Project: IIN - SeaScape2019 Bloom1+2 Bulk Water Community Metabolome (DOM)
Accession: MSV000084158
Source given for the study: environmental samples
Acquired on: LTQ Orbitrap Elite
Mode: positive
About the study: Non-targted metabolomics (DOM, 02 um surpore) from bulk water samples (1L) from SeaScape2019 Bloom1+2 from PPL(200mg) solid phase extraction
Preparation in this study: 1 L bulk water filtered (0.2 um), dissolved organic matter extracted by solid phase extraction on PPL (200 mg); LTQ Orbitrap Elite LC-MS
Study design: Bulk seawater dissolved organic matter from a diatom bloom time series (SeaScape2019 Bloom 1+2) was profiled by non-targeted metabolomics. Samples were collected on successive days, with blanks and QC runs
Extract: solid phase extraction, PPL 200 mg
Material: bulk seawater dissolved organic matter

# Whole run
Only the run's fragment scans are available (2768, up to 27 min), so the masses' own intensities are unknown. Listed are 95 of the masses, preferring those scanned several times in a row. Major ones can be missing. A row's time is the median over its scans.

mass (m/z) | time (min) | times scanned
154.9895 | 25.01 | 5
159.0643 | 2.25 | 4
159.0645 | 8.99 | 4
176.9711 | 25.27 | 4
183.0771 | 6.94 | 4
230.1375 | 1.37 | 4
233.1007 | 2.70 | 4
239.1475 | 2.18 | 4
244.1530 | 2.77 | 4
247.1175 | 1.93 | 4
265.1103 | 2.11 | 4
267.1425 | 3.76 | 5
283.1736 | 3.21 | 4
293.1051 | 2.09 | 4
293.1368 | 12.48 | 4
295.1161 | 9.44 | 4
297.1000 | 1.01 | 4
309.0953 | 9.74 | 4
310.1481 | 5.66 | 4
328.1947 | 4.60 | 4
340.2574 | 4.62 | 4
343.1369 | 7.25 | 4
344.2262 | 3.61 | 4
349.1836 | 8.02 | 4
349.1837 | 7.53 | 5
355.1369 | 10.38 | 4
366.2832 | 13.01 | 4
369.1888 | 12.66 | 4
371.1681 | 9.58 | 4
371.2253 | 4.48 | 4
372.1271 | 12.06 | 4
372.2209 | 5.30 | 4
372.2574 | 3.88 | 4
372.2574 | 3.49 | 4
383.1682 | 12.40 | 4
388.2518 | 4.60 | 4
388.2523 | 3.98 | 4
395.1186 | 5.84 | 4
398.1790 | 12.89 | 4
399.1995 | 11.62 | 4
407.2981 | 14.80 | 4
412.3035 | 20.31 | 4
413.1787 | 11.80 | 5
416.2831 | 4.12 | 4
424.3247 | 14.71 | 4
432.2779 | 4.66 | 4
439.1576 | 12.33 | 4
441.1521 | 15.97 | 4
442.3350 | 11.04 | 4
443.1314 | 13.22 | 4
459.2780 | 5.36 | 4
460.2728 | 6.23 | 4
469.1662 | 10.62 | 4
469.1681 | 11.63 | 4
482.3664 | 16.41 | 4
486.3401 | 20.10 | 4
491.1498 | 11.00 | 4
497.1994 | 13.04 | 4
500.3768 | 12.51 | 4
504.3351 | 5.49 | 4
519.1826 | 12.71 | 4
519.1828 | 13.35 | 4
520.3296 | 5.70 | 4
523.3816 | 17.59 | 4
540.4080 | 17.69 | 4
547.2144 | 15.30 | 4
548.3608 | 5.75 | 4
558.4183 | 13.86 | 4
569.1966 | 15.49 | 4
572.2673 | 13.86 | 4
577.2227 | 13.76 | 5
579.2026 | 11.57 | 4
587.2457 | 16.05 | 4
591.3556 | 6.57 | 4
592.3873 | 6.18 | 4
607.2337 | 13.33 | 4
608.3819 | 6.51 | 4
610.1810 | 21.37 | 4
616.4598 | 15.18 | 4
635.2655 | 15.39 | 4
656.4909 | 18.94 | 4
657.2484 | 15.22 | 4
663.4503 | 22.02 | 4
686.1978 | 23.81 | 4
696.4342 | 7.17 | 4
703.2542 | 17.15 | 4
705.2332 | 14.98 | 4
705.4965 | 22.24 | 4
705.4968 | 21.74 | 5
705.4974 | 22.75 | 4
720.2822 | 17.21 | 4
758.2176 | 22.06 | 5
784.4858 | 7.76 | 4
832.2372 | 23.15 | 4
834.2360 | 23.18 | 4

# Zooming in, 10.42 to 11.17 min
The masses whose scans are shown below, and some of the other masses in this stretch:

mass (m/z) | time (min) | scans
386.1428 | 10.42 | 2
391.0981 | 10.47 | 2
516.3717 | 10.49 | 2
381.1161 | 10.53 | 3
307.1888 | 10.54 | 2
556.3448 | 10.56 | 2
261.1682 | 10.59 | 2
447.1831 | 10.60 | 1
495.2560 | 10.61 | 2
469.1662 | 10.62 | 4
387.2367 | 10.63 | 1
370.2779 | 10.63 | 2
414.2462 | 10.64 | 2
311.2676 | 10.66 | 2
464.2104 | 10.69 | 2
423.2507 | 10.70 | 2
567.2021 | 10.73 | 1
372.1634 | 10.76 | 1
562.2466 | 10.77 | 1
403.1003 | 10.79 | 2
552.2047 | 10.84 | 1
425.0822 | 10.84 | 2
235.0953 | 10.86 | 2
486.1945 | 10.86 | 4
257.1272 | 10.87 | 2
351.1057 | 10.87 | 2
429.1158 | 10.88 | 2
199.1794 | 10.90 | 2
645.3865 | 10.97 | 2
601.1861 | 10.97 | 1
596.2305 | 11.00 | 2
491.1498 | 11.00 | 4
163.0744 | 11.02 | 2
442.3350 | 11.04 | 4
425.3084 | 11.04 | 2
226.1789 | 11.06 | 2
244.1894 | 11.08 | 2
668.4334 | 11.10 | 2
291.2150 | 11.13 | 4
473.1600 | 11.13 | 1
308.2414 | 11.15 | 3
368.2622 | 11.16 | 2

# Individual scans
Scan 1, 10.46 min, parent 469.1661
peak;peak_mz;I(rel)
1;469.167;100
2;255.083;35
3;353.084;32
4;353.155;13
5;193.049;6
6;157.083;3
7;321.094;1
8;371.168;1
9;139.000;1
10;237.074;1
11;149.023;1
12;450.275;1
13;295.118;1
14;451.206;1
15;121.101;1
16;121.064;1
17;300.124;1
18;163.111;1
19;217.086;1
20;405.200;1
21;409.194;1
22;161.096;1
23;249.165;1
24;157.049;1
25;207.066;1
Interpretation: C20H30NaO11+; most likely C20H30O11 as [M+Na]+. No structure assigned. Confidence 0.94. Class: Carboxylic acids and derivatives.
Peaks: m/z 157.083 C6H14NaO3+; m/z 193.049 C10H9O4+; m/z 255.083 C10H16NaO6+; m/z 353.084 C14H18NaO9+; m/z 353.155 C16H26NaO7+; m/z 469.167 C20H30NaO11+ precursor

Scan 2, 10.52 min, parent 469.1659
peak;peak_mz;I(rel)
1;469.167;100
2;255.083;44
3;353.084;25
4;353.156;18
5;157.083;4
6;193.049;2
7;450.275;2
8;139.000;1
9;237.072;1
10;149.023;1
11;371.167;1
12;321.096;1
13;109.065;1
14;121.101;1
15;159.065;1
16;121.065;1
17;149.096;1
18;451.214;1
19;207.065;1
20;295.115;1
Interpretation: C20H30NaO11+; most likely C20H30O11 as [M+Na]+. No structure assigned. Confidence 0.94. Class: Carboxylic acids and derivatives.
Peaks: m/z 157.083 C6H14NaO3+; m/z 193.049 C10H9O4+; m/z 255.083 C10H16NaO6+; m/z 353.084 C14H18NaO9+; m/z 353.156 C16H26NaO7+; m/z 469.167 C20H30NaO11+ precursor

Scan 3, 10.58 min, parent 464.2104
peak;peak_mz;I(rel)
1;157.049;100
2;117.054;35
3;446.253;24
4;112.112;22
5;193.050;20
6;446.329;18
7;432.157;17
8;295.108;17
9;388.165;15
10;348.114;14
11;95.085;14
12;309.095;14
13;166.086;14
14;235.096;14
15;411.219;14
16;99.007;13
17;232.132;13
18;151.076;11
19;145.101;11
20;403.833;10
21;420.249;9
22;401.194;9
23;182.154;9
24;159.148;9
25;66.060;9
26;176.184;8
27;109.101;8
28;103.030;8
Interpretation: Appears at about the same time as scan 1, and together they fit one molecule, C20H30O11, as [M+Na]+ there and [M+NH4]+ here. That would make the ion C20H34NO11+.
Peaks: m/z 95.085 C7H11+; m/z 99.007 C4H3O3+; m/z 109.101 C8H13+; m/z 117.054 C5H9O3+; m/z 145.101 C11H13+; m/z 157.049 C7H9O4+; m/z 166.086 C9H12NO2+; m/z 182.154 C11H20NO+; m/z 193.050 C10H9O4+; m/z 232.132 C14H18NO2+; m/z 235.096 C13H15O4+

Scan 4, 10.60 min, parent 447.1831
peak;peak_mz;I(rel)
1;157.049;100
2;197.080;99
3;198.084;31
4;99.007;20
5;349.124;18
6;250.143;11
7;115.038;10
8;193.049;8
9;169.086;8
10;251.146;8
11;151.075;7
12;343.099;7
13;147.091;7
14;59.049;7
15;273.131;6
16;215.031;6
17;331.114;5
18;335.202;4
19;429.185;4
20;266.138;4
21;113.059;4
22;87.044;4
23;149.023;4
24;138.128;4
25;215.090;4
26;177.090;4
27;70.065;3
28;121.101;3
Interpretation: Comes out with scan 1, and together they fit one molecule, C20H30O11, as [M+Na]+ there and [M+H]+ here. So this ion is probably C20H31O11+.
Peaks: m/z 59.049 C3H7O+; m/z 87.044 C4H7O2+; m/z 99.007 C4H3O3+; m/z 113.059 C6H9O2+; m/z 115.038 C5H7O3+; m/z 151.075 C9H11O2+; m/z 157.049 C7H9O4+; m/z 169.086 C9H13O3+; m/z 193.049 C10H9O4+; m/z 197.080 C10H13O4+

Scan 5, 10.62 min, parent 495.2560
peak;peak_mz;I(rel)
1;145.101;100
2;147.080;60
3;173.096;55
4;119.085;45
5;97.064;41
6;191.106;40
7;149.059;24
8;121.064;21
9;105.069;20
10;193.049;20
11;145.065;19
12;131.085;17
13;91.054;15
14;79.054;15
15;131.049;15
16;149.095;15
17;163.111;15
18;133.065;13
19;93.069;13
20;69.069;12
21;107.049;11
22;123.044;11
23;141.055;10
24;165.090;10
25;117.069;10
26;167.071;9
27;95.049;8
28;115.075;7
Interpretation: Ion formula probably C26H39O9+. Confidence 0.80.
Peaks: m/z 69.069 C5H9+; m/z 79.054 C6H7+; m/z 91.054 C7H7+; m/z 93.069 C7H9+; m/z 95.049 C6H7O+; m/z 97.064 C6H9O+; m/z 105.069 C8H9+; m/z 107.049 C7H7O+; m/z 115.075 C6H11O2+; m/z 117.069 C9H9+; m/z 119.085 C9H11+; m/z 121.064 C8H9O+; m/z 123.044 C7H7O2+; m/z 131.049 C9H7O+; m/z 131.085 C10H11+; m/z 133.065 C9H9O+; m/z 141.055 C7H9O3+; m/z 145.065 C10H9O+; m/z 145.101 C11H13+; m/z 147.080 C10H11O+; m/z 149.059 C9H9O2+; m/z 149.095 C10H13O+; m/z 163.111 C11H15O+; m/z 165.090 C10H13O2+; m/z 167.071 C9H11O3+; m/z 173.096 C12H13O+; m/z 191.106 C12H15O2+; m/z 193.049 C10H9O4+

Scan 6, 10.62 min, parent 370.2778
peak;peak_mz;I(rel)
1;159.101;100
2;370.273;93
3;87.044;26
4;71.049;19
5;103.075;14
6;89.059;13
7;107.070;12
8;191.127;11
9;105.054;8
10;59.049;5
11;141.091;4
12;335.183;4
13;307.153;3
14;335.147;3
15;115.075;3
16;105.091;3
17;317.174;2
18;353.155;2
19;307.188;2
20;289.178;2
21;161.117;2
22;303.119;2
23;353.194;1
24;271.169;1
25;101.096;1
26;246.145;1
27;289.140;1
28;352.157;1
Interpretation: By mass alone: 159.101 C8H15O3+, 107.070 C4H11O3+, 105.054 C4H9O3+, 103.075 C5H11O2+, 89.059 C4H9O2+, 87.044 C4H7O2+, 71.049 C4H7O+, 59.049 C3H7O+. Formula: undetermined. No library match.

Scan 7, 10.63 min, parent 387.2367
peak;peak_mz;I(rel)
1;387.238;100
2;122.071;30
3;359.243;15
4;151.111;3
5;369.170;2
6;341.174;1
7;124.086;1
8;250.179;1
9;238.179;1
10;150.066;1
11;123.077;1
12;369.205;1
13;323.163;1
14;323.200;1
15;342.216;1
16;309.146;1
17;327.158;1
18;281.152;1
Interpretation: Ion formula probably C21H31N4O3+. Confidence 0.50.
Peaks: m/z 122.071 C6H8N3+; m/z 124.086 C6H10N3+; m/z 151.111 C10H15O+; m/z 359.243 C20H31N4O2+ loss of CO; m/z 387.238 C21H31N4O3+ precursor

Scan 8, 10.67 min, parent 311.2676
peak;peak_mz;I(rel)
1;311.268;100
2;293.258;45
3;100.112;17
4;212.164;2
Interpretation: Tentatively 1,8-diazacycloicosane-9,20-dione, O=C1CCCCCCCCCCC(=O)NCCCCCCN1 (C18H34N2O2, [M+H]+). Confidence 0.52.
Chance of each structure for C18H34N2O2 [M+H]+: 0.52 1,8-diazacycloicosane-9,20-dione, O=C1CCCCCCCCCCC(=O)NCCCCCCN1; 0.48 something else
Peaks: m/z 100.112 C6H14N+; m/z 212.164 C12H22NO2+ loss of C6H13N; m/z 293.258 C18H33N2O+ loss of H2O; m/z 311.268 C18H35N2O2+ precursor

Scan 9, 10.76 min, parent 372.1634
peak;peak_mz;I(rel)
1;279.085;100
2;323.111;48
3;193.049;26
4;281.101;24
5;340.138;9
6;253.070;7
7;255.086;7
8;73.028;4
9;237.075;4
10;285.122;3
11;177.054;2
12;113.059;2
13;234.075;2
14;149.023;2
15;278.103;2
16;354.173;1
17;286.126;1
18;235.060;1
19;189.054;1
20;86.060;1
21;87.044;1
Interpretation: C17H26NO8+; most likely C17H22O8 as [M+NH4]+. No structure assigned. Confidence 0.76.
Peaks: m/z 73.028 C3H5O2+; m/z 193.049 C10H9O4+; m/z 237.075 C12H13O5+; m/z 253.070 C12H13O6+; m/z 255.086 C12H15O6+; m/z 279.085 C14H15O6+; m/z 281.101 C14H17O6+ loss of C3H9NO2; m/z 323.111 C16H19O7+; m/z 340.138 C16H22NO7+ loss of CH4O

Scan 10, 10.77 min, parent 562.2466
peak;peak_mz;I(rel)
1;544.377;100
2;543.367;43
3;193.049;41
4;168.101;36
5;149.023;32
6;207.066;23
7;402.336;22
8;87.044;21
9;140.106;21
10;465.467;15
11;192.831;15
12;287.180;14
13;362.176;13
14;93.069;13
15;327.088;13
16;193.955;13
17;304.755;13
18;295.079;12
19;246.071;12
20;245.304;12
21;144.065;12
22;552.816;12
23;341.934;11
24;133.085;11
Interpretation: Ion formula C25H40NO13+; adduct and structure open. This ion alone may not settle the call.

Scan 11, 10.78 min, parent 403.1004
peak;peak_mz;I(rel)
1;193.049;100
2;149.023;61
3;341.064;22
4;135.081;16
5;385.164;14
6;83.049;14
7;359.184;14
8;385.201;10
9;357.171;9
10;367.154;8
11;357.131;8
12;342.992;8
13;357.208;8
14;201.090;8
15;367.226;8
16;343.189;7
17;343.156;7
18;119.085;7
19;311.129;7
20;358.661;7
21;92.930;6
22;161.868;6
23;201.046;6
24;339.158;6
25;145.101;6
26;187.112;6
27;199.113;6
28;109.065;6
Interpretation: C20H19O9+; most likely C20H18O9 as [M+H]+. No structure assigned. Confidence 0.82.
Chance of each structure for C20H18O9 [M+H]+: 0.37 O=C(O)c1ccc(C(=O)OCCOC(=O)c2ccc(C(=O)OCCO)cc2)cc1; 0.24 O=C(O)c1ccccc1C(=O)OCCOCCOC(=O)c1ccccc1C(=O)O; 0.06 O=C(O)c1ccccc1C(=O)OC(=O)c1ccccc1C(=O)OCCOCCO; 0.33 something else
Peaks: m/z 83.049 C5H7O+; m/z 109.065 C7H9O+; m/z 119.085 C9H11+; m/z 135.081 C9H11O+; m/z 145.101 C11H13+; m/z 149.023 C8H5O3+; m/z 187.112 C13H15O+; m/z 193.049 C10H9O4+; m/z 201.090 C13H13O2+; m/z 341.064 C18H13O7+ loss of C2H6O2

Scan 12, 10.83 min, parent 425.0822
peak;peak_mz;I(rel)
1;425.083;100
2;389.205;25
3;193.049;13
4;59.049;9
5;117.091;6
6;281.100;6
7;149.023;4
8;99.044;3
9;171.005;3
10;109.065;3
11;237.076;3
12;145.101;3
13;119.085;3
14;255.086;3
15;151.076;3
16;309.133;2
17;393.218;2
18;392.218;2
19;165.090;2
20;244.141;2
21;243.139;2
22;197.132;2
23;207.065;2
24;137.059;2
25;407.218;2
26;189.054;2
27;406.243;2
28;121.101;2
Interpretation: Comes out with scan 11, and together they fit one molecule, C20H18O9, as [M+H]+ there and [M+Na]+ here. That would make the ion C20H18NaO9+.
Peaks: m/z 59.049 C3H7O+; m/z 99.044 C5H7O2+; m/z 109.065 C7H9O+; m/z 119.085 C9H11+; m/z 121.101 C9H13+; m/z 137.059 C8H9O2+; m/z 145.101 C11H13+; m/z 149.023 C8H5O3+; m/z 151.076 C9H11O2+; m/z 165.090 C10H13O2+; m/z 189.054 C11H9O3+; m/z 193.049 C10H9O4+; m/z 207.065 C11H11O4+; m/z 237.076 C12H13O5+; m/z 255.086 C12H15O6+; m/z 425.083 C20H18NaO9+ precursor

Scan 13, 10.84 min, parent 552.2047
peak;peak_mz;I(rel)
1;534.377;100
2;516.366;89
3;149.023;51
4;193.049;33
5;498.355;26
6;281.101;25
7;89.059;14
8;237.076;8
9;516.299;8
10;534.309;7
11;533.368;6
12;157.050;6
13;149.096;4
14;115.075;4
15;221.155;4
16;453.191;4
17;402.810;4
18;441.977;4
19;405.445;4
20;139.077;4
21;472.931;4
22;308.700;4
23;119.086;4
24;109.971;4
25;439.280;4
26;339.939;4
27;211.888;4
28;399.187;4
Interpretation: C26H34NO12+; most likely C26H30O12 as [M+NH4]+. No structure assigned.

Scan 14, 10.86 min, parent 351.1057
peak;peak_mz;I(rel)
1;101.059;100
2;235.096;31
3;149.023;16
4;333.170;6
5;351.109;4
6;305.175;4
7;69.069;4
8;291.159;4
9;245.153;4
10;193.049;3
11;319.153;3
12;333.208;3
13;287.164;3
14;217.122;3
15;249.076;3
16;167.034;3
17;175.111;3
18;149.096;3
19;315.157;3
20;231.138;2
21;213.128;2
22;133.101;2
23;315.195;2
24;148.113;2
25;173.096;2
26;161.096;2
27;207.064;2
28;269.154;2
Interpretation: Ion formula probably C17H19O8+. Confidence 0.61.
Peaks: m/z 101.059 C5H9O2+; m/z 149.023 C8H5O3+; m/z 235.096 C13H15O4+; m/z 351.109 C17H19O8+ precursor

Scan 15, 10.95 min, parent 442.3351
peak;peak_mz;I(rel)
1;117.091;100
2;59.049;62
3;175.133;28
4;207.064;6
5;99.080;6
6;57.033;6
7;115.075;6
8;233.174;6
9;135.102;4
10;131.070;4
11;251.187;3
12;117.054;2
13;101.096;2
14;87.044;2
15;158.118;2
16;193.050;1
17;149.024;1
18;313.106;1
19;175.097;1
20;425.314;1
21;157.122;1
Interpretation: Likely PPG (7), CC(O)COC(C)COC(C)COC(C)COC(C)COC(C)COC(C)CO (C21H44O8, [M+NH4]+). Confidence 0.85.
Chance of each structure for C21H44O8 [M+NH4]+: 0.85 PPG (7), CC(O)COC(C)COC(C)COC(C)COC(C)COC(C)COC(C)CO; 0.03 CC(O)COCC(C)OCC(C)OCC(C)OCC(C)OCC(C)OCC(C)O; 0.12 something else
Peaks: m/z 57.033 C3H5O+; m/z 59.049 C3H7O+; m/z 99.080 C6H11O+; m/z 115.075 C6H11O2+; m/z 117.091 C6H13O2+; m/z 131.070 C6H11O3+; m/z 135.102 C6H15O3+; m/z 175.133 C9H19O3+; m/z 233.174 C12H25O4+

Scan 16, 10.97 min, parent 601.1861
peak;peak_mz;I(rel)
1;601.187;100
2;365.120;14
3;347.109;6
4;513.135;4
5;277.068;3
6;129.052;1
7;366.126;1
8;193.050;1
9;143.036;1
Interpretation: Likely O=C(OCCOCCO)c1ccccc1C(=O)OCCOCCOC(=O)c1ccccc1C(=O)OCCOCCO (C28H34O13, [M+Na]+). Confidence 0.72. Class: Carboxylic acids and derivatives.
Chance of each structure for C28H34O13 [M+Na]+: 0.72 O=C(OCCOCCO)c1ccccc1C(=O)OCCOCCOC(=O)c1ccccc1C(=O)OCCOCCO; 0.28 something else
Peaks: m/z 129.052 C4H10NaO3+; m/z 193.050 C10H9O4+; m/z 277.068 C12H14NaO6+; m/z 347.109 C16H20NaO7+; m/z 365.120 C16H22NaO8+; m/z 513.135 C24H26NaO11+ loss of C4H8O2; m/z 601.187 C28H34NaO13+ precursor

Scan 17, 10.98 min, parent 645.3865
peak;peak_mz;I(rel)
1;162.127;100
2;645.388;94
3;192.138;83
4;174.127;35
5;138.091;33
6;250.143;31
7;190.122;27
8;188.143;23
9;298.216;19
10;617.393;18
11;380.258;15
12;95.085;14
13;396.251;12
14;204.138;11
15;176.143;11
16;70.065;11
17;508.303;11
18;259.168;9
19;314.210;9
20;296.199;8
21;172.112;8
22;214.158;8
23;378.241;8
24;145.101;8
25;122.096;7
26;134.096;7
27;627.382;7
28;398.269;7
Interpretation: Neutral losses: CO to 617.393. By mass alone: 174.127 C12H16N+, 172.112 C12H14N+, 162.127 C11H16N+, 145.101 C11H13+, 138.091 C8H12NO+, 134.096 C9H12N+, 122.096 C8H12N+, 95.085 C7H11+, 70.065 C4H8N+. Candidate ion formulas, none certain: C39H53N2O6+, score 0.38. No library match.

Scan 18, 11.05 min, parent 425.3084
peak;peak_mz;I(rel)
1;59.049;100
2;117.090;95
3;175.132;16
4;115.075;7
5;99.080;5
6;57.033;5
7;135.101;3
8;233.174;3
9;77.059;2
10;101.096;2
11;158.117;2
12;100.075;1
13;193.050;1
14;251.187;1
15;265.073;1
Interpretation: Elutes with scan 15, and together they fit one molecule, C21H44O8, as [M+NH4]+ there and [M+H]+ here. PPG (7), C21H44O8, [M+H]+, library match (level 2). SMILES CC(O)COC(C)COC(C)COC(C)COC(C)COC(C)COC(C)CO.
Peaks: m/z 57.033 C3H5O+; m/z 59.049 C3H7O+; m/z 99.080 C6H11O+; m/z 115.075 C6H11O2+; m/z 117.090 C6H13O2+; m/z 175.132 C9H19O3+; m/z 233.174 C12H25O4+

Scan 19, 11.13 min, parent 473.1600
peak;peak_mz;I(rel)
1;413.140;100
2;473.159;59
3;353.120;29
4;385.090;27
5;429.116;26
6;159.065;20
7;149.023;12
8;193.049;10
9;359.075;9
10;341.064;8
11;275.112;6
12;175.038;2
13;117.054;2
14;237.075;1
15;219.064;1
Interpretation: Tentatively CC(=O)OCC(COC(C)=O)OCC(COC(COC(C)=O)COC(C)=O)OC(C)=O or a related isomer (C19H30O12, [M+Na]+). Confidence 0.50. Class: Carboxylic acids and derivatives.
Chance of each structure for C19H30O12 [M+Na]+: 0.22 CC(=O)OCC(COC(C)=O)OCC(COC(COC(C)=O)COC(C)=O)OC(C)=O; 0.12 CC(=O)OCC(COCC(COC(C)=O)OC(COC(C)=O)COC(C)=O)OC(C)=O; 0.03 CC(=O)OCC(COCC(COCC(COC(C)=O)OC(C)=O)OC(C)=O)OC(C)=O (in silico); 0.03 CC(=O)OCC(COCC(COC(C)=O)OC(C)=O)OCC(COC(C)=O)OC(C)=O (in silico); 0.60 something else
Peaks: m/z 149.023 C8H5O3+; m/z 159.065 C7H11O4+; m/z 193.049 C10H9O4+; m/z 275.112 C12H19O7+; m/z 353.120 C15H22NaO8+; m/z 413.140 C17H26NaO10+ loss of C2H4O2; m/z 473.159 C19H30NaO12+ precursor

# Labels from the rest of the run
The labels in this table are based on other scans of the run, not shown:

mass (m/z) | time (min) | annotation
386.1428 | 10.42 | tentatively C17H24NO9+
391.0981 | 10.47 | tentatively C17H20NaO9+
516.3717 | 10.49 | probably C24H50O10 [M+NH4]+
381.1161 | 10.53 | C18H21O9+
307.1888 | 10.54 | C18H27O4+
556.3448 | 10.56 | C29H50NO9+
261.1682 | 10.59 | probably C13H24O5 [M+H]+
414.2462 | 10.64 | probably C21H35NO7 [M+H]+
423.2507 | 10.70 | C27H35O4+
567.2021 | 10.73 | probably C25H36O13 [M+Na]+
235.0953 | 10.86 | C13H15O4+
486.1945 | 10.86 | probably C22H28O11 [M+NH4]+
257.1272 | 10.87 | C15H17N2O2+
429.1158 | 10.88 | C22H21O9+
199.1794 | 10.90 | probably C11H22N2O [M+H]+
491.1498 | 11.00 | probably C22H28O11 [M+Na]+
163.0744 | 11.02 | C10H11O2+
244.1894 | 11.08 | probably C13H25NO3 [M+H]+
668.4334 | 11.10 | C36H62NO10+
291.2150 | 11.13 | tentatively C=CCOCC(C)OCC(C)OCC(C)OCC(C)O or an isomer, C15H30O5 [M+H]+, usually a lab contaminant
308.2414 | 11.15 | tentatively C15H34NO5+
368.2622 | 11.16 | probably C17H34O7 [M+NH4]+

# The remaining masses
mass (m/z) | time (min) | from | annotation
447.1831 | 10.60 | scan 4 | probably C20H30O11 [M+H]+
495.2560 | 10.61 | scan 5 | tentatively C26H39O9+
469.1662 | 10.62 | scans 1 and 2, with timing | probably [M+Na]+ of the molecule that gives 447.1831 (C20H30O11)
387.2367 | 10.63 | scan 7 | tentatively C21H31N4O3+
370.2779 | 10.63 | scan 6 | unlabelled
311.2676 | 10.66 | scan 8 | tentatively 1,8-diazacycloicosane-9,20-dione, C18H34N2O2 [M+H]+, usually a lab contaminant
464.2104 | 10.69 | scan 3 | tentatively C20H34NO11+
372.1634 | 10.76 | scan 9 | probably C17H22O8 [M+NH4]+
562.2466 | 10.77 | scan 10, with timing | probably [M+NH4]+ of the molecule that gives 567.2021 (C25H36O13)
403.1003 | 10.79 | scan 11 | probably C20H18O9 [M+H]+
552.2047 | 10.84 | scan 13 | probably C26H30O12 [M+NH4]+
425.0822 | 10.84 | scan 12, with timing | probably [M+Na]+ of the molecule that gives 403.1003 (C20H18O9)
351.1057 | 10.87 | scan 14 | tentatively C17H19O8+
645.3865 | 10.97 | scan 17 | unlabelled
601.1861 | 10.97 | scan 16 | likely O=C(OCCOCCO)c1ccccc1C(=O)OCCOCCOC(=O)c1ccccc1C(=O)OCCOCCO, C28H34O13 [M+Na]+, usually a lab contaminant
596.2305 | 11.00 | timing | probably [M+NH4]+ of the molecule that gives 601.1861 (C28H34O13), usually a lab contaminant
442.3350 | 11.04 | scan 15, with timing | probably [M+NH4]+ of the molecule that gives 425.3084 (putatively PPG (7)), usually a lab contaminant
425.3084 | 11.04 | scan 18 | putatively PPG (7), C21H44O8 [M+H]+, usually a lab contaminant
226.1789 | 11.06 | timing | probably [M+H-H2O]+ of the molecule that gives 244.1894 (C13H25NO3)
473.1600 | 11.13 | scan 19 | tentatively CC(=O)OCC(COC(C)=O)OCC(COC(COC(C)=O)COC(C)=O)OC(C)=O or an isomer, C19H30O12 [M+Na]+, usually a lab contaminant

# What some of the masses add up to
- At 10.60 min, 2 masses probably come from one molecule, C20H30O11: 447.1831 [M+H]+ and 469.1662 [M+Na]+.
- At 10.73 min, 2 masses probably come from one molecule, C25H36O13: 567.2021 [M+Na]+ and 562.2466 [M+NH4]+.
- At 10.79 min, 2 masses probably come from one molecule, C20H18O9: 403.1003 [M+H]+ and 425.0822 [M+Na]+.
- At 10.97 min, 2 masses probably come from one molecule, likely O=C(OCCOCCO)c1ccccc1C(=O)OCCOCCOC(=O)c1ccccc1C(=O)OCCOCCO (C28H34O13), usually a lab contaminant: 601.1861 [M+Na]+ and 596.2305 [M+NH4]+.
- At 11.04 min, 2 masses probably come from one molecule, putatively PPG (7) (C21H44O8), usually a lab contaminant: 425.3084 [M+H]+ and 442.3350 [M+NH4]+.
- At 11.08 min, 2 masses probably come from one molecule, C13H25NO3: 244.1894 [M+H]+ and 226.1789 [M+H-H2O]+.